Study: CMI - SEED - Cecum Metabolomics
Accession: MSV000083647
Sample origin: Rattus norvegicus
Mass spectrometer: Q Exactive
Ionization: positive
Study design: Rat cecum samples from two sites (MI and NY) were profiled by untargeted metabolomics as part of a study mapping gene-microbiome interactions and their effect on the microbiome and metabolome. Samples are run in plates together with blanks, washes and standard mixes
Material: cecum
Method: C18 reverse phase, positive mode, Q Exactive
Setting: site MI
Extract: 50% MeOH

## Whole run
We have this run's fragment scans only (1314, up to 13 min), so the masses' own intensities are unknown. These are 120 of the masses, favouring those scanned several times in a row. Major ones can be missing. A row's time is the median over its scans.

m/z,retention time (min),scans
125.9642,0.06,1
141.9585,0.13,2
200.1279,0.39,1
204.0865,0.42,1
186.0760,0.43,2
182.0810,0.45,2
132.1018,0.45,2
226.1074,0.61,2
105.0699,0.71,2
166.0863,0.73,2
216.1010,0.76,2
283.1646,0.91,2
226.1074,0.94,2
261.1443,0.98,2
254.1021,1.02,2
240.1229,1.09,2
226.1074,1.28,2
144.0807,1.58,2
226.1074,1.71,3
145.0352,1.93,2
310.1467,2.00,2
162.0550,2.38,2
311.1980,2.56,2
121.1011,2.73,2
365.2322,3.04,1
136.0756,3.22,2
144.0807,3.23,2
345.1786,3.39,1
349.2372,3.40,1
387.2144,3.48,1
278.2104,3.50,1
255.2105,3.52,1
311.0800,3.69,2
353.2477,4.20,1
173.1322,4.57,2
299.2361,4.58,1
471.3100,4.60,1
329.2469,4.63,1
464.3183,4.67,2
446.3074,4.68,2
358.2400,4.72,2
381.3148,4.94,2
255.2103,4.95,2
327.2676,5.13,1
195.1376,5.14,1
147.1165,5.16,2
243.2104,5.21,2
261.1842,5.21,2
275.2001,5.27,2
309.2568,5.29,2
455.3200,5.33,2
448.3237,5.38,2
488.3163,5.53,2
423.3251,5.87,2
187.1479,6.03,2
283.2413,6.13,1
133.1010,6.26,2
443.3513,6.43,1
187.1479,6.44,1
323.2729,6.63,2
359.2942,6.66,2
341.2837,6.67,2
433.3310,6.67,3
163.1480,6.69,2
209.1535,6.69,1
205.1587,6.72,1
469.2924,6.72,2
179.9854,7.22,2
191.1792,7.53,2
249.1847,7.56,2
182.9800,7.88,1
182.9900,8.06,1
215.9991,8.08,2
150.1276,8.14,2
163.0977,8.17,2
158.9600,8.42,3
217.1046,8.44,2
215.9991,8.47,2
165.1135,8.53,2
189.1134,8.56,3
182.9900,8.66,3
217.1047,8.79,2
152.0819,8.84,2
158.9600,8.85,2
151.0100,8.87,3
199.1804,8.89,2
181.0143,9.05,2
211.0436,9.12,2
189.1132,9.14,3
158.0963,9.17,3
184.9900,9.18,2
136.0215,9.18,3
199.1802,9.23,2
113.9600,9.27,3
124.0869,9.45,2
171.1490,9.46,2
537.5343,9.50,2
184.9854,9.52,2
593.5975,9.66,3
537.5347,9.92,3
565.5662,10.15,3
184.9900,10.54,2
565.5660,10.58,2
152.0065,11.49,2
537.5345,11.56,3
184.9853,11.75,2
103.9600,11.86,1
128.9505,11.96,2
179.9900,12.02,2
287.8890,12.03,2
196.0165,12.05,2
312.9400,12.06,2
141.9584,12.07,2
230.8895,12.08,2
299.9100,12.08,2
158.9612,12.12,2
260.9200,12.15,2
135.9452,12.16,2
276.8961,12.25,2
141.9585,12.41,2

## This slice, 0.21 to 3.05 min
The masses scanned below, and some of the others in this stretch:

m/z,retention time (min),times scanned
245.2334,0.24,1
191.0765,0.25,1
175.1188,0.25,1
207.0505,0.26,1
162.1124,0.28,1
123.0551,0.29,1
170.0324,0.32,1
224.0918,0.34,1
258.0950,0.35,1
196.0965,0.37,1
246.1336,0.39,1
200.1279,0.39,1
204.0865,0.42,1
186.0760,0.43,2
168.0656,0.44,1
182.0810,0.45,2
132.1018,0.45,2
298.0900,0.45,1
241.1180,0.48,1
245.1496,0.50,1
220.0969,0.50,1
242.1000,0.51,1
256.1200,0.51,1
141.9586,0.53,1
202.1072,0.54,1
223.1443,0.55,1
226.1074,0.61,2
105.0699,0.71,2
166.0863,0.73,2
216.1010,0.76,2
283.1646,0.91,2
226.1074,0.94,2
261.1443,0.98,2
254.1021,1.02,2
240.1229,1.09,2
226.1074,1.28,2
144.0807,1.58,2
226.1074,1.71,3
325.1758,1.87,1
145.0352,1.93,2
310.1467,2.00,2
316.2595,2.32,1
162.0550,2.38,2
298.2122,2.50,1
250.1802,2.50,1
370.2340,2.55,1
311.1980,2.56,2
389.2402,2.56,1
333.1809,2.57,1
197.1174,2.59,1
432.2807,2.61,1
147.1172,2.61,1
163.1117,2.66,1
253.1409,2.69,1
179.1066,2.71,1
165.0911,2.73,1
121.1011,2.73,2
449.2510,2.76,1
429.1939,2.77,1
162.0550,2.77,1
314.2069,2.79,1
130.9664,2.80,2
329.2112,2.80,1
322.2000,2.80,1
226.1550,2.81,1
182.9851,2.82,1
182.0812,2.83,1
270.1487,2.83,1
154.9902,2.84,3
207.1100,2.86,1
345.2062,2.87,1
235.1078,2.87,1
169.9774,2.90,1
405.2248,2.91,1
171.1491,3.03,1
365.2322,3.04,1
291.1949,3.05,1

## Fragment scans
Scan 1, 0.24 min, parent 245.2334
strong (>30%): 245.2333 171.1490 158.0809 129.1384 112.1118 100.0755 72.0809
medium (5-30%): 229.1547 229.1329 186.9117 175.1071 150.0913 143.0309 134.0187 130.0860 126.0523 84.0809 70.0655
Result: [M+H]+ of C12H28N4O. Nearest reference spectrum N1-acetylspermine, C(C)(O)=NCCCNCCCCNCCCN; the fit is partial, so an isomer is as likely.
Peaks:
- 245.2333 = C12H29N4O+ precursor
- 171.1490 = C9H19N2O+ loss of C3H10N2
- 129.1384 = C7H17N2+ loss of C5H12N2O
- 112.1118 = C7H14N+ loss of C5H15N3O
- 100.0755 = C5H10NO+ loss of C7H19N3
- 84.0809 = C5H10N+ loss of C7H19N3O
- 72.0809 = C4H10N+ loss of C8H19N3O
- 70.0655 = C4H8N+ loss of C8H21N3O

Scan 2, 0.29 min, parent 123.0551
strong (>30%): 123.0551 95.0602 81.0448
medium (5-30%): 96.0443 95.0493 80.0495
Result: Ion formula C6H7N2O+; adduct and structure open. Confidence 1.00.
Peaks:
- 123.0551 = C6H7N2O+ precursor
- 96.0443 = C5H6NO+ loss of HCN
- 95.0602 = C5H7N2+ loss of CO
- 81.0448 = C4H5N2+ loss of C2H2O
- 80.0495 = C5H6N+ loss of HNCO

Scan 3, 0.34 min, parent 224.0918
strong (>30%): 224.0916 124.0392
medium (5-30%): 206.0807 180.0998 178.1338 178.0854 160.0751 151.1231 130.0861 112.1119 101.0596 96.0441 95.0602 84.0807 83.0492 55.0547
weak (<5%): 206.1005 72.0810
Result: Ion C11H14NO4+, likely [M]+ of C11H14NO4; structure open. Confidence 0.74.
Ranked candidates for C11H14NO4 [M]+:
- O=C(O)CCCC[n+]1cccc(C(=O)O)c1 (in silico): 13%
- something else: 87%
Peaks:
- 224.0916 = C11H14NO4+ precursor
- 206.0807 = C11H12NO3+ loss of H2O
- 178.0854 = C10H12NO2+ loss of CH2O2
- 160.0751 = C10H10NO+ loss of CH2O2 + H2O
- 124.0392 = C6H6NO2+ loss of C5H8O2
- 101.0596 = C5H9O2+ loss of C6H5NO2
- 96.0441 = C5H6NO+ loss of C6H8O3
- 84.0807 = C5H10N+ loss of C6H4O4
- 83.0492 = C5H7O+ loss of C6H7NO3
- 72.0810 = C4H10N+ loss of C7H4O4
- 55.0547 = C4H7+ loss of C7H7NO4

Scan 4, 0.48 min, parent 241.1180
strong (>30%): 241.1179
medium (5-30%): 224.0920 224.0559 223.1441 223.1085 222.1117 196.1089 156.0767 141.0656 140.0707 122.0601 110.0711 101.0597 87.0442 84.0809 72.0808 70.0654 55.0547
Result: Ion formula C11H17N2O4+; adduct and structure open. Confidence 0.95.
Peaks:
- 241.1179 = C11H17N2O4+ precursor
- 224.0920 = C11H14NO4+ loss of NH3
- 223.1085 = C11H15N2O3+ loss of H2O
- 141.0656 = C6H9N2O2+ loss of C5H8O2
- 140.0707 = C7H10NO2+ loss of C4H7NO2
- 122.0601 = C7H8NO+ loss of C4H9NO3
- 101.0597 = C5H9O2+ loss of C6H8N2O2
- 87.0442 = C4H7O2+ loss of C7H10N2O2
- 84.0809 = C5H10N+ loss of C6H7NO4
- 72.0808 = C4H10N+ loss of C7H7NO4
- 70.0654 = C4H8N+ loss of C7H9NO4
- 55.0547 = C4H7+ loss of C7H10N2O4

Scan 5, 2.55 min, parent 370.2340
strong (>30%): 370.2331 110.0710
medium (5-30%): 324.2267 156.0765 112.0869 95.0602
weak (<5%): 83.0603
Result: Ion formula probably C18H32N3O5+. Confidence 0.84.
Peaks:
- 370.2331 = C18H32N3O5+ precursor
- 324.2267 = C17H30N3O3+ loss of CH2O2
- 156.0765 = C6H10N3O2+
- 112.0869 = C5H10N3+
- 110.0710 = C5H8N3+
- 95.0602 = C5H7N2+
- 83.0603 = C4H7N2+

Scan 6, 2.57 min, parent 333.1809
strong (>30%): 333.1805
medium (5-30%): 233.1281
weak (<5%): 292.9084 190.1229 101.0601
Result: Ion formula probably C18H25N2O4+. Confidence 0.64.
Peaks:
- 333.1805 = C18H25N2O4+ precursor
- 233.1281 = C13H17N2O2+ loss of C5H8O2
- 190.1229 = C12H16NO+ loss of C6H9NO3
- 101.0601 = C5H9O2+

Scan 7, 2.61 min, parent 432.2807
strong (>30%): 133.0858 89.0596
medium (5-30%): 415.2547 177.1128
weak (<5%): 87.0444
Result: Likely Nonaethylene glycol, OCCOCCOCCOCCOCCOCCOCCOCCOCCO (C18H38O10, [M+NH4]+). Confidence 0.87. Class: Organooxygen compounds.
Ranked candidates for C18H38O10 [M+NH4]+:
- Nonaethylene glycol, OCCOCCOCCOCCOCCOCCOCCOCCOCCO: 87%
- something else: 13%
Peaks:
- 415.2547 = C18H39O10+ loss of NH3
- 177.1128 = C8H17O4+ (piece *CCOCCOCCOCCO)
- 133.0858 = C6H13O3+ (piece *CCOCCOCCO)
- 89.0596 = C4H9O2+ (piece *CCOCCO)
- 87.0444 = C4H7O2+

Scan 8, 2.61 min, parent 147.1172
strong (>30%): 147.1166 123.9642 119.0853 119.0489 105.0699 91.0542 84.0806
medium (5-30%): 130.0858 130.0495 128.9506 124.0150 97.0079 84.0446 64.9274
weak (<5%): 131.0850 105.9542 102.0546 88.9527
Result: Losses from the precursor: C2H4 to 119.0853, C3H6 to 105.0699, C4H8 to 91.0542. By mass alone: 119.0853 C9H11+, 105.0699 C8H9+, 91.0542 C7H7+. No formula scored well. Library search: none.

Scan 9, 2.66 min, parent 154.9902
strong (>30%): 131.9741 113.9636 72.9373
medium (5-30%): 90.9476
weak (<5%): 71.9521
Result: Reads as inorganic or metal-containing ion. Confidence 0.80.

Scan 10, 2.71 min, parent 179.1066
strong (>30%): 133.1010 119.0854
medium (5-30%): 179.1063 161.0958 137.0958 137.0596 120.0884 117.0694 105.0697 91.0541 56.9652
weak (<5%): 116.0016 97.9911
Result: Ion C11H15O2+, likely [M+H]+ of C11H14O2; structure open. Confidence 0.78.
Peaks:
- 179.1063 = C11H15O2+ precursor
- 161.0958 = C11H13O+ loss of H2O
- 137.0958 = C9H13O+ loss of C2H2O
- 137.0596 = C8H9O2+ loss of C3H6
- 133.1010 = C10H13+ loss of CH2O2
- 119.0854 = C9H11+ loss of C2H4O2
- 117.0694 = C9H9+ loss of C2H6O2
- 105.0697 = C8H9+ loss of C3H6O2
- 91.0541 = C7H7+ loss of C4H8O2

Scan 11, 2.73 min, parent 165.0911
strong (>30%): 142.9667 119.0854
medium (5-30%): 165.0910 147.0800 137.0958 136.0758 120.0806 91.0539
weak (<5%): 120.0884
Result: Losses from the precursor: CO to 137.0958, CH2O2 to 119.0854. By mass alone: 137.0958 C9H13O+, 136.0758 C8H10NO+, 120.0806 C8H10N+, 119.0854 C9H11+, 91.0539 C7H7+. No formula scored well. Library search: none.

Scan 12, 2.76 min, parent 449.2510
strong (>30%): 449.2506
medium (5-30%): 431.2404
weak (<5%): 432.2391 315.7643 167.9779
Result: Ion formula probably C23H38NaO7+. Confidence 0.84.
Peaks:
- 449.2506 = C23H38NaO7+ precursor
- 431.2404 = C23H36NaO6+ loss of H2O

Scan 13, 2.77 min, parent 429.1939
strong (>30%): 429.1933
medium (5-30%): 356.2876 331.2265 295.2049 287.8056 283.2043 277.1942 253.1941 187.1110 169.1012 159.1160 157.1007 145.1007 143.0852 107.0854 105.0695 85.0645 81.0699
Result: By mass alone: 169.1012 C13H13+, 159.1160 C12H15+, 157.1007 C12H13+, 145.1007 C11H13+, 143.0852 C11H11+, 107.0854 C8H11+, 105.0695 C8H9+, 85.0645 C5H9O+, 81.0699 C6H9+. No formula scored well. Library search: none.

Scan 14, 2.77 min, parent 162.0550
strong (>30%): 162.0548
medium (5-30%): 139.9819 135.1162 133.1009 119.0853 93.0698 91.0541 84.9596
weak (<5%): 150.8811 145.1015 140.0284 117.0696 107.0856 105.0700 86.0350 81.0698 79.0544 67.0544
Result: Ion formula probably C9H8NO2+. This scan alone may not settle the call.

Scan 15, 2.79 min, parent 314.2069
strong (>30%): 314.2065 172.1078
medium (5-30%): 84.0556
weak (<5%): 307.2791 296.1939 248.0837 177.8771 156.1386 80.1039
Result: Ion C15H28N3O4+, likely [M+H]+ of C15H27N3O4; structure open. Confidence 0.72.
Ranked candidates for C15H27N3O4 [M+H]+:
- CC(C)=CCCC(C(=O)O)C1CN(CC(O)CCO)C(=N)N1: 45%
- CC(C)CC1CC(C(=O)O)C2CN(CC(O)CCO)C(=N)N12 (in silico): 3%
- something else: 52%
Peaks:
- 314.2065 = C15H28N3O4+ precursor
- 172.1078 = C7H14N3O2+ loss of C8H14O2
- 156.1386 = C9H18NO+ loss of C6H10N2O3
- 84.0556 = C3H6N3+

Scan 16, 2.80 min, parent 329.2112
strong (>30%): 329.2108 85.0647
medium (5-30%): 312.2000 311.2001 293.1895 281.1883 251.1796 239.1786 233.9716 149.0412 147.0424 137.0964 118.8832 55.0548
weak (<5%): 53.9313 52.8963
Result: Ion C21H29O3+, likely [M+H]+ of C21H28O3; structure open. Confidence 0.72.
Ranked candidates for C21H28O3 [M+H]+:
- 11-Ketoprogesterone, CC(=O)C1CCC2C3CCC4=CC(=O)CCC4(C)C3C(=O)CC12C: 23%
- CC(=O)C1CCC2C3CC4OCC5(CCC(=O)C=C45)C3CCC12C: 14%
- 6-Ketoprogesterone, CC(=O)C1CCC2C3CC(=O)C4=CC(=O)CCC4(C)C3CCC12C: 9%
- CC(=O)C1CCC2C3CCC4=CC(=O)CCC45COC(CC12C)C35: 8%
- CC(=O)C1CCC2C3CC=C4CC(=O)CC5OC(CC12C)C3C45C: 5%
- something else: 41%
Peaks:
- 329.2108 = C21H29O3+ precursor
- 311.2001 = C21H27O2+ loss of H2O
- 293.1895 = C21H25O+ loss of 2 H2O
- 251.1796 = C19H23+ loss of C2H6O3
- 239.1786 = C18H23+ loss of C3H6O3
- 137.0964 = C9H13O+ loss of C12H16O2
- 85.0647 = C5H9O+
- 55.0548 = C4H7+

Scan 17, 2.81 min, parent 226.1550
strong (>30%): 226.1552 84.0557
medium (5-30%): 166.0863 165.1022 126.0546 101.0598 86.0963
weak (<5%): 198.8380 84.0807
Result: Ion formula probably C11H20N3O2+. Another ion of the same compound would help confirm this. Confidence 0.57.
Peaks:
- 226.1552 = C11H20N3O2+ precursor
- 166.0863 = C9H12NO2+ loss of C2H8N2
- 165.1022 = C9H13N2O+ loss of C2H7NO
- 126.0546 = C6H8NO2+ loss of C5H12N2
- 101.0598 = C5H9O2+ loss of C6H11N3
- 86.0963 = C5H12N+ loss of C6H8N2O2
- 84.0807 = C5H10N+ loss of C6H10N2O2
- 84.0557 = C3H6N3+ loss of C8H14O2

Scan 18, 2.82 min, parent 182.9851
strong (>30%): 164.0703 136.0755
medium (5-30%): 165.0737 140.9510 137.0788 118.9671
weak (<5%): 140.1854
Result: Reads as inorganic or metal-containing ion. This scan alone may not settle the call. Confidence 0.78.

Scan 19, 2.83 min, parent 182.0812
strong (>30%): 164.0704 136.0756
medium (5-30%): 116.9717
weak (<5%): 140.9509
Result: Ion C9H12NO3+, likely [M+H]+ of C9H11NO3; structure open. Confidence 0.88.
Ranked candidates for C9H11NO3 [M+H]+:
- Tyrosine, NC(Cc1ccc(O)cc1)C(=O)O: 13%
- something else: 87%
Peaks:
- 164.0704 = C9H10NO2+ loss of H2O
- 136.0756 = C8H10NO+ loss of CH2O2

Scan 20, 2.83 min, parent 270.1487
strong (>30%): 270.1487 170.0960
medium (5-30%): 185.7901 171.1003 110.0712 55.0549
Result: Ion C17H20NO2+, likely [M+H]+ of C17H19NO2; structure open. Confidence 0.80.
Ranked candidates for C17H19NO2 [M+H]+:
- CC1=CC(=O)C(C)(C2=NC(C)(C)CO2)c2ccccc21: 9%
- Cc1cc(N)cc(-c2ccc3c(c2)OCC(C)CO3)c1: 5%
- Cc1cc(N)ccc1-c1ccc2c(c1)OCC(C)CO2: 3%
- something else: 83%
Peaks:
- 270.1487 = C17H20NO2+ precursor
- 170.0960 = C12H12N+ loss of C5H8O2
- 55.0549 = C4H7+

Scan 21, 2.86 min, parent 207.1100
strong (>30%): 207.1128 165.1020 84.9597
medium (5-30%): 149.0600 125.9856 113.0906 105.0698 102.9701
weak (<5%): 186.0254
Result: Ion C11H15N2O2+, likely [M+H]+ of C11H14N2O2; structure open. Confidence 0.85.
Peaks:
- 207.1128 = C11H15N2O2+ precursor
- 165.1020 = C9H13N2O+ loss of C2H2O
- 149.0600 = C9H9O2+ loss of C2H6N2
- 105.0698 = C8H9+ loss of C3H6N2O2

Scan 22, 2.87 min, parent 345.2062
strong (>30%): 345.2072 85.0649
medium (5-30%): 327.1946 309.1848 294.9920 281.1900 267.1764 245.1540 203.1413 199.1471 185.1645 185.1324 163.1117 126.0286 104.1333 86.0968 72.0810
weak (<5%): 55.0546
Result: Losses from the precursor: H2O to 327.1946, 2 H2O to 309.1848, CH2O2 + H2O to 281.1900. By mass alone: 163.1117 C11H15O+, 86.0968 C5H12N+, 85.0649 C5H9O+, 72.0810 C4H10N+, 55.0546 C4H7+. No formula scored well. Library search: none.

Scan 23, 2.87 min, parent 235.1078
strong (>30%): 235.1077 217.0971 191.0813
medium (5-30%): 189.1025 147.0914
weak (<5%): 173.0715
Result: Tentatively 4-(2-hydroxyethyl)-6,7-dimethyl-1H-quinoxaline-2,3-dione, Cc1cc2[nH]c(=O)c(=O)n(CCO)c2cc1C (C12H14N2O3, [M+H]+). Confidence 0.56.
Ranked candidates for C12H14N2O3 [M+H]+:
- 4-(2-hydroxyethyl)-6,7-dimethyl-1H-quinoxaline-2,3-dione, Cc1cc2[nH]c(=O)c(=O)n(CCO)c2cc1C: 56%
- something else: 44%
Peaks:
- 235.1077 = C12H15N2O3+ precursor
- 217.0971 = C12H13N2O2+ loss of H2O
- 191.0813 = C10H11N2O2+ loss of C2H4O
- 189.1025 = C11H13N2O+ loss of CH2O2
- 173.0715 = C10H9N2O+ loss of C2H6O2
- 147.0914 = C9H11N2+ loss of C3H4O3

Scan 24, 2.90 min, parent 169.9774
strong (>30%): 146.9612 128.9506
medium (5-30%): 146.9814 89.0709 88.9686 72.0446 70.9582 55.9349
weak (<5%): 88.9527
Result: Reads as inorganic or metal-containing ion. Confidence 0.80.

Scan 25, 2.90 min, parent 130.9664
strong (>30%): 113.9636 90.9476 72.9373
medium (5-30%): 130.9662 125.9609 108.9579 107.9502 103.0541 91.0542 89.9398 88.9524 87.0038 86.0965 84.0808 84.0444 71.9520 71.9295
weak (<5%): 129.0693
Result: Reads as inorganic or metal-containing ion. Confidence 0.80.

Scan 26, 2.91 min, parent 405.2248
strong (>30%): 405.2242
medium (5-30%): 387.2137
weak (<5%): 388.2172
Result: Ion C21H34NaO6+, likely [M+Na]+ of C21H34O6; structure open. Confidence 0.98.
Ranked candidates for C21H34O6 [M+Na]+:
- Sarcostin, CC(O)C1(O)CCC2(O)C3(O)CC=C4CC(O)CCC4(C)C3CC(O)C12C: 16%
- CC(O)C1(O)CCC2(O)C3CC=C4CC(O)CCC4(C)C3C(O)C2(O)C1C: 3%
- something else: 81%
Peaks:
- 405.2242 = C21H34NaO6+ precursor
- 387.2137 = C21H32NaO5+ loss of H2O

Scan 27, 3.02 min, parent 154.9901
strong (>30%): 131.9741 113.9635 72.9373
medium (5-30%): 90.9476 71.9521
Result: Reads as inorganic or metal-containing ion. Confidence 0.80.

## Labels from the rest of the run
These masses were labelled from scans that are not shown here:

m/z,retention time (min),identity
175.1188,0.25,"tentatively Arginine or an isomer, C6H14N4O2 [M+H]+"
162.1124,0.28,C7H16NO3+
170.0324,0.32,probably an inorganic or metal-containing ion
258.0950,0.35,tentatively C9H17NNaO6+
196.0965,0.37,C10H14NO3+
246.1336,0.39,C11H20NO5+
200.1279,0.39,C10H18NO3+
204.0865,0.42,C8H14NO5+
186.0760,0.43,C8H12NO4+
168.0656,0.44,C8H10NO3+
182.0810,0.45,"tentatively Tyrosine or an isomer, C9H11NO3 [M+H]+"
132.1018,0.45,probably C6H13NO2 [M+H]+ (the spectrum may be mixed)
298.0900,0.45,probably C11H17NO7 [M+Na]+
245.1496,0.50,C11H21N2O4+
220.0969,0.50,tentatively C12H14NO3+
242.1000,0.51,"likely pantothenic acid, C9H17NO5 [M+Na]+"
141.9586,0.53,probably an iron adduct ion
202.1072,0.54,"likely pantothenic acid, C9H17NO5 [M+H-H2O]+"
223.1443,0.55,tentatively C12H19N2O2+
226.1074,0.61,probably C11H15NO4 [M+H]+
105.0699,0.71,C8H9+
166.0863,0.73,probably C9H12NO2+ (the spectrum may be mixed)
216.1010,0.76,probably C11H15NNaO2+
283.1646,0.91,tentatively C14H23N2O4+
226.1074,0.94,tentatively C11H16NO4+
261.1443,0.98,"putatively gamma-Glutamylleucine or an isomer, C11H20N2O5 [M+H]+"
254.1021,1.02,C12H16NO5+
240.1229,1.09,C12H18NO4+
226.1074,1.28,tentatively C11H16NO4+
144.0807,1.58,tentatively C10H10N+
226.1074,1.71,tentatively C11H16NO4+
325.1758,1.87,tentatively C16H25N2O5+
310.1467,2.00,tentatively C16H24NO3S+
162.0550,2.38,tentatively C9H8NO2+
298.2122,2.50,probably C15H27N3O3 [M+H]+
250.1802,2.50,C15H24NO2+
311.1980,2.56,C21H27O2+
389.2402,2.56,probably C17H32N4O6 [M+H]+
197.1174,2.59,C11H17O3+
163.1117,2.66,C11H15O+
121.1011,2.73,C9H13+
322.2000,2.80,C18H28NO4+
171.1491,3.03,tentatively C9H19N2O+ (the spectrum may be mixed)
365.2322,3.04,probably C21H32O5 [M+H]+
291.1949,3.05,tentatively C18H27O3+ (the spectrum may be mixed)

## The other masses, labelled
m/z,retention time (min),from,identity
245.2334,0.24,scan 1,"tentatively N1-acetylspermine or an isomer, C12H28N4O [M+H]+"
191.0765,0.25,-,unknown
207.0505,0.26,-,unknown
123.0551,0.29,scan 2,C6H7N2O+
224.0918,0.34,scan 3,probably C11H14NO4 [M]+
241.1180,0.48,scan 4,C11H17N2O4+
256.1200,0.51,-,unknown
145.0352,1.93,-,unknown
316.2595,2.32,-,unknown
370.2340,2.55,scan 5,tentatively C18H32N3O5+
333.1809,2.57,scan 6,tentatively C18H25N2O4+
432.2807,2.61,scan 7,"likely Nonaethylene glycol, C18H38O10 [M+NH4]+, usually a lab contaminant"
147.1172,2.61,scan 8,unknown
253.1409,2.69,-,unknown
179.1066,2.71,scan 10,probably C11H14O2 [M+H]+
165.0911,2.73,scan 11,unknown
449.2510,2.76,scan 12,tentatively C23H38NaO7+
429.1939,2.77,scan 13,unknown
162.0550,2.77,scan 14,tentatively C9H8NO2+
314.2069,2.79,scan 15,probably C15H27N3O4 [M+H]+
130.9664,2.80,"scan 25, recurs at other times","probably an inorganic or metal-containing ion (perhaps background, or a peak's tail)"
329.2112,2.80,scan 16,probably C21H28O3 [M+H]+
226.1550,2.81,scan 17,tentatively C11H20N3O2+
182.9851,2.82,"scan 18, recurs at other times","probably an inorganic or metal-containing ion (perhaps background, or a peak's tail)"
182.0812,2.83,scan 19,probably C9H11NO3 [M+H]+
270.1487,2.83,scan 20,probably C17H19NO2 [M+H]+
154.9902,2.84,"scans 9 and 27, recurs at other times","probably an inorganic or metal-containing ion (perhaps background, or a peak's tail)"
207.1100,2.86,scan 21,probably C11H14N2O2 [M+H]+
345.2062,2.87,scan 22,unknown
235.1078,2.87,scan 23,"tentatively 4-(2-hydroxyethyl)-6,7-dimethyl-1H-quinoxaline-2,3-dione, C12H14N2O3 [M+H]+"
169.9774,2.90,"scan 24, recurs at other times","probably an inorganic or metal-containing ion (perhaps background, or a peak's tail)"
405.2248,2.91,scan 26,probably C21H34O6 [M+Na]+